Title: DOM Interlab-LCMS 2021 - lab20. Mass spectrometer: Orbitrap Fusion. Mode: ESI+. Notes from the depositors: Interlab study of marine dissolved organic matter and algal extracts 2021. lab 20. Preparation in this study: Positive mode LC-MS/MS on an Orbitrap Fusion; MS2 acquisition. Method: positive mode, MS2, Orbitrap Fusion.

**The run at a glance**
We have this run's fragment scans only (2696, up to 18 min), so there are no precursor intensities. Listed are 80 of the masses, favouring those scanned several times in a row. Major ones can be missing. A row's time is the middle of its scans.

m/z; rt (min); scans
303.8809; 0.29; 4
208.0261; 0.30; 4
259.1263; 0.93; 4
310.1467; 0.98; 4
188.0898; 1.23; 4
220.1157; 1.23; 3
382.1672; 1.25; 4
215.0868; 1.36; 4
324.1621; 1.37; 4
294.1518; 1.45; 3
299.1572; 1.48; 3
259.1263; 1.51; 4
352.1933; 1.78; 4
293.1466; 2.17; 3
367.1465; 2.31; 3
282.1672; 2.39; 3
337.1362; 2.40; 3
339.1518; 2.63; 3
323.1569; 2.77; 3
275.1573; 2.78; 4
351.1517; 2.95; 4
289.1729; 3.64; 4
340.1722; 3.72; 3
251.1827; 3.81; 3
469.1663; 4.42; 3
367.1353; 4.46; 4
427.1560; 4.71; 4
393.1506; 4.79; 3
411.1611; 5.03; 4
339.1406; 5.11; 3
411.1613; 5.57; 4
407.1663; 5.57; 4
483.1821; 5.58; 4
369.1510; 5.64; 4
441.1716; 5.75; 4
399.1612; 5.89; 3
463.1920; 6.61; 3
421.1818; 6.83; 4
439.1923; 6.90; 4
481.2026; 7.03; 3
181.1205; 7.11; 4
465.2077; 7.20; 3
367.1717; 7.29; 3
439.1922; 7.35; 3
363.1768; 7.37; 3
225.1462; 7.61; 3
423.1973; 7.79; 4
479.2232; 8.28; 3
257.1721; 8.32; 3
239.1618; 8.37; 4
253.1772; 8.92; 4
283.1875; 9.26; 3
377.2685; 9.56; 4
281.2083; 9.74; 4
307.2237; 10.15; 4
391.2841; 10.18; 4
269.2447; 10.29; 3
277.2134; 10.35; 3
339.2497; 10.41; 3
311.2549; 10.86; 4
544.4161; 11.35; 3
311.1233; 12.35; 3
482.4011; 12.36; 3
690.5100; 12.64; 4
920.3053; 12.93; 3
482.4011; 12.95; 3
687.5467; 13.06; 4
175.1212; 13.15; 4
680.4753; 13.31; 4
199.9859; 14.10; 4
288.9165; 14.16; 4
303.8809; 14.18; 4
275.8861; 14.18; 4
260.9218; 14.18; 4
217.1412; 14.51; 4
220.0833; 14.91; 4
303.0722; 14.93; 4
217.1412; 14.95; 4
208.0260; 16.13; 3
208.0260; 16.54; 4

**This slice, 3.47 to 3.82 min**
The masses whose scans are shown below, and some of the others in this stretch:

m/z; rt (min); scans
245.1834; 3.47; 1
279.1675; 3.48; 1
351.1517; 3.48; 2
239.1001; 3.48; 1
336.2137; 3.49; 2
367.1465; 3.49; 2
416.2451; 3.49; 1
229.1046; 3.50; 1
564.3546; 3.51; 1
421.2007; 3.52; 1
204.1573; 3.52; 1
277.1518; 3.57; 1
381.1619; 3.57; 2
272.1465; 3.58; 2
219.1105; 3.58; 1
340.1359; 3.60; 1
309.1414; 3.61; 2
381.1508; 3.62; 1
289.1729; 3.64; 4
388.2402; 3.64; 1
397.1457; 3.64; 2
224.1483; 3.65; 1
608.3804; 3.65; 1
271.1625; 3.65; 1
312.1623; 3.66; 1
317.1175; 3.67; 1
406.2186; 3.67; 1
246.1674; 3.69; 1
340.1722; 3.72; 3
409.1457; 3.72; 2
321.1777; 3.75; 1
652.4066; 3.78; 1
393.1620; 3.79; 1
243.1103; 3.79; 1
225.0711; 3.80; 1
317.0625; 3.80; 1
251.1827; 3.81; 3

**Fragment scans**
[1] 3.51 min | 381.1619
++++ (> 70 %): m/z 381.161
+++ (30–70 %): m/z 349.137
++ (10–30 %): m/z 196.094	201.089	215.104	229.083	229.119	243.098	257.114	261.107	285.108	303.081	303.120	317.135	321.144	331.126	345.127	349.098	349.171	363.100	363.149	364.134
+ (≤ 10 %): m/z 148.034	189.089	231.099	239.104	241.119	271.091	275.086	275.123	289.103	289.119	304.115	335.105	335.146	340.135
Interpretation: Best ion formula, uncertain: C18H25N2O7+. This scan alone may not settle the call.

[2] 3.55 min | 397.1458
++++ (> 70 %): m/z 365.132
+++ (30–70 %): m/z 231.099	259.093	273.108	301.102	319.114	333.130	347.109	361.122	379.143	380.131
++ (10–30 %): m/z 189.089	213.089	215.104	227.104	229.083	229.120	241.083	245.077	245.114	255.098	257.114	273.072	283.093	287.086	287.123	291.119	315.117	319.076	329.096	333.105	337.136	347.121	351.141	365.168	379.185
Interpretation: Likely formula C19H24O9 ([M+H]+, ion C19H25O9+).

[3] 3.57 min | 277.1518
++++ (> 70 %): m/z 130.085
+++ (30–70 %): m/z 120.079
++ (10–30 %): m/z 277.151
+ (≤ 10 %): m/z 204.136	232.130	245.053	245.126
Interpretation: The ion is C15H21N2O3+. (p = 0.98). Likely class: Carboxylic acids and derivatives.
Fragment ions:
m/z 120.079 C8H10N+
m/z 130.085 C6H12NO2+
m/z 232.130 C14H18NO2+ (CH3NO lost)
m/z 277.151 C15H21N2O3+ precursor

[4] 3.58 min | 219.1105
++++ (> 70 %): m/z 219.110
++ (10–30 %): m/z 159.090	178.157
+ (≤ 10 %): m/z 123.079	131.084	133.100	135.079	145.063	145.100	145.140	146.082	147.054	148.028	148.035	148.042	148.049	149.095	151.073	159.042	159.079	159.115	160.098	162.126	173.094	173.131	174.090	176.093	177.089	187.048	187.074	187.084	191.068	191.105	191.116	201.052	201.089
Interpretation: Likely formula C12H14N2O2 ([M+H]+, ion C12H15N2O2+). (p = 0.85).
Fragment ions:
m/z 123.079 C8H11O+ (C4H4N2O lost)
m/z 131.084 C10H11+ (C2H4N2O2 lost)
m/z 133.100 C10H13+ (C2H2N2O2 lost)
m/z 135.079 C9H11O+ (C3H4N2O lost)
m/z 145.063 C10H9O+ (C2H6N2O lost)
m/z 145.100 C11H13+ (CH2N2O2 lost)
m/z 147.054 C8H7N2O+ (C4H8O lost)
m/z 149.095 C10H13O+ (C2H2N2O lost)
m/z 151.073 C9H11O2+ (C3H4N2 lost)
m/z 159.042 C10H7O2+ (C2H8N2 lost)
m/z 159.079 C11H11O+ (CH4N2O lost)
m/z 159.090 C10H11N2+ (C2H4O2 lost)
m/z 174.090 C11H12NO+ (CH3NO lost)
m/z 177.089 C11H13O2+ (CH2N2 lost)
m/z 187.084 C11H11N2O+ (CH4O lost)
m/z 191.116 C11H15N2O+ (CO lost)
m/z 219.110 C12H15N2O2+ precursor

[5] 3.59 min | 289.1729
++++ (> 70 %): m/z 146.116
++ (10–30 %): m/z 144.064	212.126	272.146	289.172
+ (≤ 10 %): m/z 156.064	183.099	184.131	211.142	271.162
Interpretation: Likely formula C13H24N2O5 ([M+H]+, ion C13H25N2O5+). (p = 0.99). Likely class: Carboxylic acids and derivatives.
Candidates for C13H24N2O5 [M+H]+, with the chance of each:
COC(=O)C(N)CCC(=O)NC(CC(C)C)C(=O)OC (in silico): 0.12
not listed: 0.88
Fragment ions:
m/z 144.064 C6H10NO3+
m/z 146.116 C7H16NO2+
m/z 156.064 C7H10NO3+
m/z 183.099 C10H15O3+
m/z 184.131 C10H18NO2+
m/z 211.142 C11H19N2O2+ (C2H6O3 lost)
m/z 212.126 C11H18NO3+ (C2H7NO2 lost)
m/z 272.146 C13H22NO5+ (NH3 lost)
m/z 289.172 C13H25N2O5+ precursor

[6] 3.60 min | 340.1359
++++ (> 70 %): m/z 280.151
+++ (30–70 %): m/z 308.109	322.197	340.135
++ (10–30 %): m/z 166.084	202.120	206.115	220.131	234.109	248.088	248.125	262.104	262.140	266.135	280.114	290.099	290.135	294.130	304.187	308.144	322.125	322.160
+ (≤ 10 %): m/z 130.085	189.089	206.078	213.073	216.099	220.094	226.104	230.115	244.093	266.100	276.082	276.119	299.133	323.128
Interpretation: Likely formula C16H21NO7 ([M+H]+, ion C16H22NO7+). (p = 0.83).
Fragment ions:
m/z 130.085 C6H12NO2+
m/z 166.084 C9H12NO2+
m/z 189.089 C12H13O2+
m/z 202.120 C13H16NO+
m/z 206.078 C11H12NO3+
m/z 206.115 C12H16NO2+
m/z 213.073 C10H13O5+
m/z 216.099 C13H14NO2+
m/z 220.094 C12H14NO3+
m/z 220.131 C13H18NO2+
m/z 226.104 C11H16NO4+
m/z 230.115 C14H16NO2+
m/z 234.109 C13H16NO3+
m/z 244.093 C14H14NO3+
m/z 248.088 C13H14NO4+ (C3H8O3 lost)
m/z 248.125 C14H18NO3+ (C2H4O4 lost)
m/z 262.104 C14H16NO4+ (C2H6O3 lost)
m/z 262.140 C15H20NO3+ (CH2O4 lost)
m/z 266.100 C13H16NO5+ (C3H6O2 lost)
m/z 266.135 C14H20NO4+ (C2H2O3 lost)
m/z 280.114 C14H18NO5+ (C2H4O2 lost)
m/z 290.099 C15H16NO5+
m/z 294.130 C15H20NO5+ (CH2O2 lost)
m/z 308.109 C15H18NO6+ (CH4O lost)
m/z 322.125 C16H20NO6+ (H2O lost)
m/z 340.135 C16H22NO7+ precursor

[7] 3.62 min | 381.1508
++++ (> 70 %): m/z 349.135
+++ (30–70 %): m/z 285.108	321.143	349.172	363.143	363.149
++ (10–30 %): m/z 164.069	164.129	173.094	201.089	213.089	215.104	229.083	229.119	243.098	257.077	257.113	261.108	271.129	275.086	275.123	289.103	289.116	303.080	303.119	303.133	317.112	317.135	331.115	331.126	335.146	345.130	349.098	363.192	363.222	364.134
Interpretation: Reads as metal adduct ion. (p = 0.54)

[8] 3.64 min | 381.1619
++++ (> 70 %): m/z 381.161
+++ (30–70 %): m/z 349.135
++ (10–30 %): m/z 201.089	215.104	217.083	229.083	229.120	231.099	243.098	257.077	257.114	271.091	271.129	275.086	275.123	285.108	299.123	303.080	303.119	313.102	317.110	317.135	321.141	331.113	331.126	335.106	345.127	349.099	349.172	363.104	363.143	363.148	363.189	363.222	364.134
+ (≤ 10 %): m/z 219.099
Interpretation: Likely formula C18H24N2O7 ([M+H]+, ion C18H25N2O7+). This scan alone may not settle the call. (p = 0.80).
Fragment ions:
m/z 201.089 C13H13O2+
m/z 215.104 C14H15O2+
m/z 217.083 C13H13O3+
m/z 219.099 C13H15O3+
m/z 229.083 C14H13O3+
m/z 229.120 C15H17O2+
m/z 231.099 C14H15O3+
m/z 243.098 C15H15O3+
m/z 257.077 C15H13O4+
m/z 257.114 C16H17O3+
m/z 271.129 C17H19O3+
m/z 285.108 C17H17O4+
m/z 303.119 C17H19O5+ (CH6N2O2 lost)
m/z 317.110 C16H17N2O5+
m/z 321.141 C16H21N2O5+ (C2H4O2 lost)
m/z 349.135 C17H21N2O6+ (CH4O lost)
m/z 381.161 C18H25N2O7+ precursor

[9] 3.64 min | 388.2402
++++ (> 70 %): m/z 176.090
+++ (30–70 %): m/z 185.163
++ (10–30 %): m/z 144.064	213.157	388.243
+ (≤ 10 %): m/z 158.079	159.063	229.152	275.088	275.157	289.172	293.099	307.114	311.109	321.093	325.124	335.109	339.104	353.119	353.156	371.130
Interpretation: Likely formula C18H33N3O6 ([M+H]+, ion C18H34N3O6+). (p = 0.96).
Fragment ions:
m/z 144.064 C6H10NO3+
m/z 158.079 C7H12NO3+
m/z 159.063 C7H11O4+
m/z 176.090 C7H14NO4+
m/z 185.163 C10H21N2O+
m/z 213.157 C11H21N2O2+
m/z 275.157 C12H23N2O5+
m/z 289.172 C13H25N2O5+ (C5H9NO lost)
m/z 388.243 C18H34N3O6+ precursor

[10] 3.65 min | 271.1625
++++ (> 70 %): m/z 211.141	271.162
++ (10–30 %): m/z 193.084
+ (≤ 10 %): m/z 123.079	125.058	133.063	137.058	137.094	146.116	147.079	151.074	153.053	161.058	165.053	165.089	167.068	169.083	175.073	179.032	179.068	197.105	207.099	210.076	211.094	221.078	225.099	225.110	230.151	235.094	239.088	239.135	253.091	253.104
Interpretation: Appears at about the same time as scan 5, and together they fit one molecule, C13H24N2O5, as [M+H]+ there and [M+H-H2O]+ here. That would make the ion C13H23N2O4+.
Fragment ions:
m/z 133.063 C9H9O+
m/z 147.079 C10H11O+
m/z 151.074 C9H11O2+
m/z 165.089 C10H13O2+
m/z 175.073 C11H11O2+
m/z 179.068 C10H11O3+
m/z 193.084 C11H13O3+
m/z 211.094 C11H15O4+ (C2H8N2 lost)
m/z 211.141 C11H19N2O2+ (C2H4O2 lost)
m/z 271.162 C13H23N2O4+ precursor

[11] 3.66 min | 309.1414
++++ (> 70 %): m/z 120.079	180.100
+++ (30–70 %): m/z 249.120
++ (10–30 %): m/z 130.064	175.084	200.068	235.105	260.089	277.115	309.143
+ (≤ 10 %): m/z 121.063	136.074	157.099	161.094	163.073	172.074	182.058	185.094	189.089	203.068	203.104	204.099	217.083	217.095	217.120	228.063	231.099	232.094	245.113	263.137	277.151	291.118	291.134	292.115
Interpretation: Tentatively COC(=O)CC(N)C(=O)NC(Cc1ccccc1)C(=O)OC or a related isomer (C15H20N2O5, [M+H]+). (p = 0.52). Likely class: Carboxylic acids and derivatives.
Fragment ions:
m/z 120.079 C8H10N+
m/z 121.063 C8H9O+
m/z 130.064 C9H8N+
m/z 136.074 C8H10NO+
m/z 163.073 C10H11O2+
m/z 172.074 C11H10NO+
m/z 175.084 C10H11N2O+
m/z 180.100 C10H14NO2+
m/z 200.068 C12H10NO2+
m/z 204.099 C12H14NO2+
m/z 217.095 C12H13N2O2+ (C3H8O3 lost)
m/z 232.094 C13H14NO3+ (C2H7NO2 lost)
m/z 235.105 C12H15N2O3+ (C3H6O2 lost)
m/z 249.120 C13H17N2O3+ (C2H4O2 lost)
m/z 260.089 C14H14NO4+
m/z 277.115 C14H17N2O4+ (CH4O lost)
m/z 309.143 C15H21N2O5+ precursor

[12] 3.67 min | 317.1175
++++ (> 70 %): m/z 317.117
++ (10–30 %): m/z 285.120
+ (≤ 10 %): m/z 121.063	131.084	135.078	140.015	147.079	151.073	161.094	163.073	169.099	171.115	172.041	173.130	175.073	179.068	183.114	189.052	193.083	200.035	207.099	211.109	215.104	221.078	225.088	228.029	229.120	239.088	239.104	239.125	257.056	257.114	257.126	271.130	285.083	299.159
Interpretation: Reads as calcium adduct ion (CaC12H25N2O3S+). (p = 0.57)

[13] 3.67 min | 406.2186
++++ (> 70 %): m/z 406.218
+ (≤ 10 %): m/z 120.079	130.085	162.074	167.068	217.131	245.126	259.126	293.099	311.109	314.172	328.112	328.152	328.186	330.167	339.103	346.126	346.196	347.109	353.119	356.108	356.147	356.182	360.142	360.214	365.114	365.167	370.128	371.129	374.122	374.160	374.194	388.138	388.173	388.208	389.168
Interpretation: Best ion formula, uncertain: C22H32NO6+.

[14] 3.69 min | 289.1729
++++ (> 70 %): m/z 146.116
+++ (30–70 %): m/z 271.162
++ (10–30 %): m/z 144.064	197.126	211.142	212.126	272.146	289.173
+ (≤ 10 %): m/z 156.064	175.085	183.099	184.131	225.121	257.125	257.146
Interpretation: Likely formula C13H24N2O5 ([M+H]+, ion C13H25N2O5+). (p = 0.98). Likely class: Carboxylic acids and derivatives.
Candidates for C13H24N2O5 [M+H]+, with the chance of each:
COC(=O)C(N)CCC(=O)NC(CC(C)C)C(=O)OC (in silico): 0.12
not listed: 0.88
Fragment ions:
m/z 144.064 C6H10NO3+
m/z 146.116 C7H16NO2+
m/z 175.085 C10H11N2O+
m/z 184.131 C10H18NO2+
m/z 197.126 C10H17N2O2+ (C3H8O3 lost)
m/z 211.142 C11H19N2O2+ (C2H6O3 lost)
m/z 212.126 C11H18NO3+ (C2H7NO2 lost)
m/z 257.146 C12H21N2O4+ (CH4O lost)
m/z 271.162 C13H23N2O4+ (H2O lost)
m/z 272.146 C13H22NO5+ (NH3 lost)
m/z 289.173 C13H25N2O5+ precursor

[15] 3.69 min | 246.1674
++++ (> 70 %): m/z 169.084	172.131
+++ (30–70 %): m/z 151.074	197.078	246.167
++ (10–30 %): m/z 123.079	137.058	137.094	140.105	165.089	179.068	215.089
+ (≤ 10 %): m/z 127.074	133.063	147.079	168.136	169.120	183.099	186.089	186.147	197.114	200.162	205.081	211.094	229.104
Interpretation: The ion is C12H24NO4+. (p = 1.00).
Fragment ions:
m/z 123.079 C8H11O+
m/z 137.094 C9H13O+
m/z 140.105 C8H14NO+
m/z 147.079 C10H11O+
m/z 151.074 C9H11O2+
m/z 165.089 C10H13O2+
m/z 169.084 C9H13O3+
m/z 172.131 C9H18NO2+ (C3H6O2 lost)
m/z 246.167 C12H24NO4+ precursor

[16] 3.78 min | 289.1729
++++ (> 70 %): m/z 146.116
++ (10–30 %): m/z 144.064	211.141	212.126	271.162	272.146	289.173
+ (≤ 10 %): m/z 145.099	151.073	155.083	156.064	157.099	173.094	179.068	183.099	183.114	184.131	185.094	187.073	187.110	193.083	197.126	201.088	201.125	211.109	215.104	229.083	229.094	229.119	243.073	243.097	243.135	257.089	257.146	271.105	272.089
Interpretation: Likely formula C13H24N2O5 ([M+H]+, ion C13H25N2O5+). (p = 0.95). Likely class: Carboxylic acids and derivatives.
Candidates for C13H24N2O5 [M+H]+, with the chance of each:
COC(=O)C(N)CCC(=O)NC(CC(C)C)C(=O)OC (in silico): 0.12
not listed: 0.88
Fragment ions:
m/z 144.064 C6H10NO3+
m/z 146.116 C7H16NO2+
m/z 183.099 C10H15O3+
m/z 184.131 C10H18NO2+
m/z 197.126 C10H17N2O2+ (C3H8O3 lost)
m/z 211.141 C11H19N2O2+ (C2H6O3 lost)
m/z 212.126 C11H18NO3+ (C2H7NO2 lost)
m/z 271.162 C13H23N2O4+ (H2O lost)
m/z 272.146 C13H22NO5+ (NH3 lost)
m/z 289.173 C13H25N2O5+ precursor

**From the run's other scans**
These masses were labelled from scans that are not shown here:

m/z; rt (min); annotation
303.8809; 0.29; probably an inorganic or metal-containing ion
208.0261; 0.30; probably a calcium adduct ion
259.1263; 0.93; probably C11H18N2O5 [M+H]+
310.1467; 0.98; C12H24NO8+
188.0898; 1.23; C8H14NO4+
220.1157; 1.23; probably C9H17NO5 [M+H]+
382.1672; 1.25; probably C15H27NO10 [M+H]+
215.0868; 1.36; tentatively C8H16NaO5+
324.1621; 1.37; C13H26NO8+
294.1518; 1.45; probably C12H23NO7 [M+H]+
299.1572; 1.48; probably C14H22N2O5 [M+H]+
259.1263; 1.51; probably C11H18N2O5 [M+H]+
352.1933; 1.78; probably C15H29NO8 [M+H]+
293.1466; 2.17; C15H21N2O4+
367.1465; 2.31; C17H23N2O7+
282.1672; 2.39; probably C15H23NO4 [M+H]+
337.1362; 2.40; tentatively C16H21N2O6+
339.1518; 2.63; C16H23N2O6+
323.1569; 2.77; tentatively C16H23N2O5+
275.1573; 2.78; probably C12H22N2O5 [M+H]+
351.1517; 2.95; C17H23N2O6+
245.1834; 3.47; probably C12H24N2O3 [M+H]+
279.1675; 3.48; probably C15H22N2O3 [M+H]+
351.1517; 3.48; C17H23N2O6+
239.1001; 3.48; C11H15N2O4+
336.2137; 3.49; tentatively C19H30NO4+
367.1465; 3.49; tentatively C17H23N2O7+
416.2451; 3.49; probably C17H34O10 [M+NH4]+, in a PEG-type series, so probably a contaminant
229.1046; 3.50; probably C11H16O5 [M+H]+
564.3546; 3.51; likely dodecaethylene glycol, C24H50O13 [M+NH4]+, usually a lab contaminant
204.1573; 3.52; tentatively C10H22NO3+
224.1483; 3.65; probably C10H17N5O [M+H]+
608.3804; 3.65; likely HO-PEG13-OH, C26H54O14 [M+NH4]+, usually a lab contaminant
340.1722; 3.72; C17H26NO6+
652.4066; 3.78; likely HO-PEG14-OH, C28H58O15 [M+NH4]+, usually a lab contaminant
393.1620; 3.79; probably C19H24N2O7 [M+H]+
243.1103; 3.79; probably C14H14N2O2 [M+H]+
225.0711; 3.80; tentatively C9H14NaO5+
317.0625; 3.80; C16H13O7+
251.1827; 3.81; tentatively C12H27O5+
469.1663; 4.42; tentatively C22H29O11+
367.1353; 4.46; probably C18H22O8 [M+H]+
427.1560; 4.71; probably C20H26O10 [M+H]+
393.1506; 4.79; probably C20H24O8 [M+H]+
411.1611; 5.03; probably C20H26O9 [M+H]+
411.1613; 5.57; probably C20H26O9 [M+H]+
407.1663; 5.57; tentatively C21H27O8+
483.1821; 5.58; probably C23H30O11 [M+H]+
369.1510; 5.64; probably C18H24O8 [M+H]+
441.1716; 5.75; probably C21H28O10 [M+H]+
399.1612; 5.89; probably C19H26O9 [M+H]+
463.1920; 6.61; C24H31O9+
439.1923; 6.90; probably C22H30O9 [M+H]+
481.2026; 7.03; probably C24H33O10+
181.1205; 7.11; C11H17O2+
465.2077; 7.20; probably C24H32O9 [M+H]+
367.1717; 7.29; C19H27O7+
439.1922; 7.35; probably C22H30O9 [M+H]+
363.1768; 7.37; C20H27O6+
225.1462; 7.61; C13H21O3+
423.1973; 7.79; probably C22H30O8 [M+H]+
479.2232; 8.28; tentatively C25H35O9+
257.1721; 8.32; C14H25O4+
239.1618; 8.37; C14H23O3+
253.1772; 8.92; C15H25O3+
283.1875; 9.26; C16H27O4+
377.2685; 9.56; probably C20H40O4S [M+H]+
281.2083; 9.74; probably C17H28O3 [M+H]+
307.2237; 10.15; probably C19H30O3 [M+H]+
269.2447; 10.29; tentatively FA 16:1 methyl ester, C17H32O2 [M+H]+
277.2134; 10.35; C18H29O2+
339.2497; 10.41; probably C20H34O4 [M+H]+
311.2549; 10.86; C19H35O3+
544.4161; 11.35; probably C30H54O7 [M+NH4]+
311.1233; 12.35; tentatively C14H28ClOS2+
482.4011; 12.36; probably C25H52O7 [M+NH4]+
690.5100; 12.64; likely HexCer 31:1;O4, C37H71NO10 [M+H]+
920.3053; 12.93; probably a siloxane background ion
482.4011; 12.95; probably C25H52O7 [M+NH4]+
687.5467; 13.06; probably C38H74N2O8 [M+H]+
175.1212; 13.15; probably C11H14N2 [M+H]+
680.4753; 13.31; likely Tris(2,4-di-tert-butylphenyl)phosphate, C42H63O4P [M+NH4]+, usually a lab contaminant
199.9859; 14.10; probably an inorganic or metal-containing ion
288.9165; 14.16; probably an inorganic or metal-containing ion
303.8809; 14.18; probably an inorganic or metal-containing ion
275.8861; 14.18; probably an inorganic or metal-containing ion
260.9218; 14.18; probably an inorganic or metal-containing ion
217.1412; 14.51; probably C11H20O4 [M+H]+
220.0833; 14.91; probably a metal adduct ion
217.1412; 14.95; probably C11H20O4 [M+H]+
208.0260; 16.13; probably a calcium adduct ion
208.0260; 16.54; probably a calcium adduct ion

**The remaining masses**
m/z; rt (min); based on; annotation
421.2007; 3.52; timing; probably [M+Na]+ of the molecule that gives 416.2451 (C17H34O10), in a PEG-type series, so probably a contaminant
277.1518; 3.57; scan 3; C15H21N2O3+
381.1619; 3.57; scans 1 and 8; probably C18H24N2O7 [M+H]+
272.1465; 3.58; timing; probably [M+H-NH3]+ of the molecule that gives 289.1729 (C13H24N2O5)
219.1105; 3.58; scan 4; probably C12H14N2O2 [M+H]+
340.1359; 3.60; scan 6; probably C16H21NO7 [M+H]+
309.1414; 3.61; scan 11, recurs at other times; tentatively COC(=O)CC(N)C(=O)NC(Cc1ccccc1)C(=O)OC or an isomer, C15H20N2O5 [M+H]+ (perhaps background, or a peak's tail)
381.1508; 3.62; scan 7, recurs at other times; probably a metal adduct ion (perhaps background, or a peak's tail)
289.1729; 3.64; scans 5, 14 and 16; probably C13H24N2O5 [M+H]+
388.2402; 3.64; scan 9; probably C18H33N3O6 [M+H]+
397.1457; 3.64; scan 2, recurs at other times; probably C19H24O9 [M+H]+ (perhaps background, or a peak's tail)
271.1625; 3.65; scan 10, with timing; probably [M+H-H2O]+ of the molecule that gives 289.1729 (C13H24N2O5)
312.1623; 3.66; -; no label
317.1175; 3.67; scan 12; probably a calcium adduct ion
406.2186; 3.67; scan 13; tentatively C22H32NO6+
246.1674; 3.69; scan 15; C12H24NO4+
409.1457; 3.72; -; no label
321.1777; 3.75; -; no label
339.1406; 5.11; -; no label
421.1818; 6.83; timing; probably [M+H-H2O]+ of the molecule that gives 439.1923 (C22H30O9)
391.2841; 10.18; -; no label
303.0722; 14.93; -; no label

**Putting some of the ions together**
- At 3.49 min, 2 masses probably come from one molecule, C17H34O10, in a PEG-type series, so probably a contaminant: 416.2451 [M+NH4]+ and 421.2007 [M+Na]+.
- At 3.64 min, 3 masses probably come from one molecule, C13H24N2O5: 289.1729 [M+H]+, 271.1625 [M+H-H2O]+ and 272.1465 [M+H-NH3]+.
- At 6.90 min, 2 masses probably come from one molecule, C22H30O9: 439.1923 [M+H]+ and 421.1818 [M+H-H2O]+.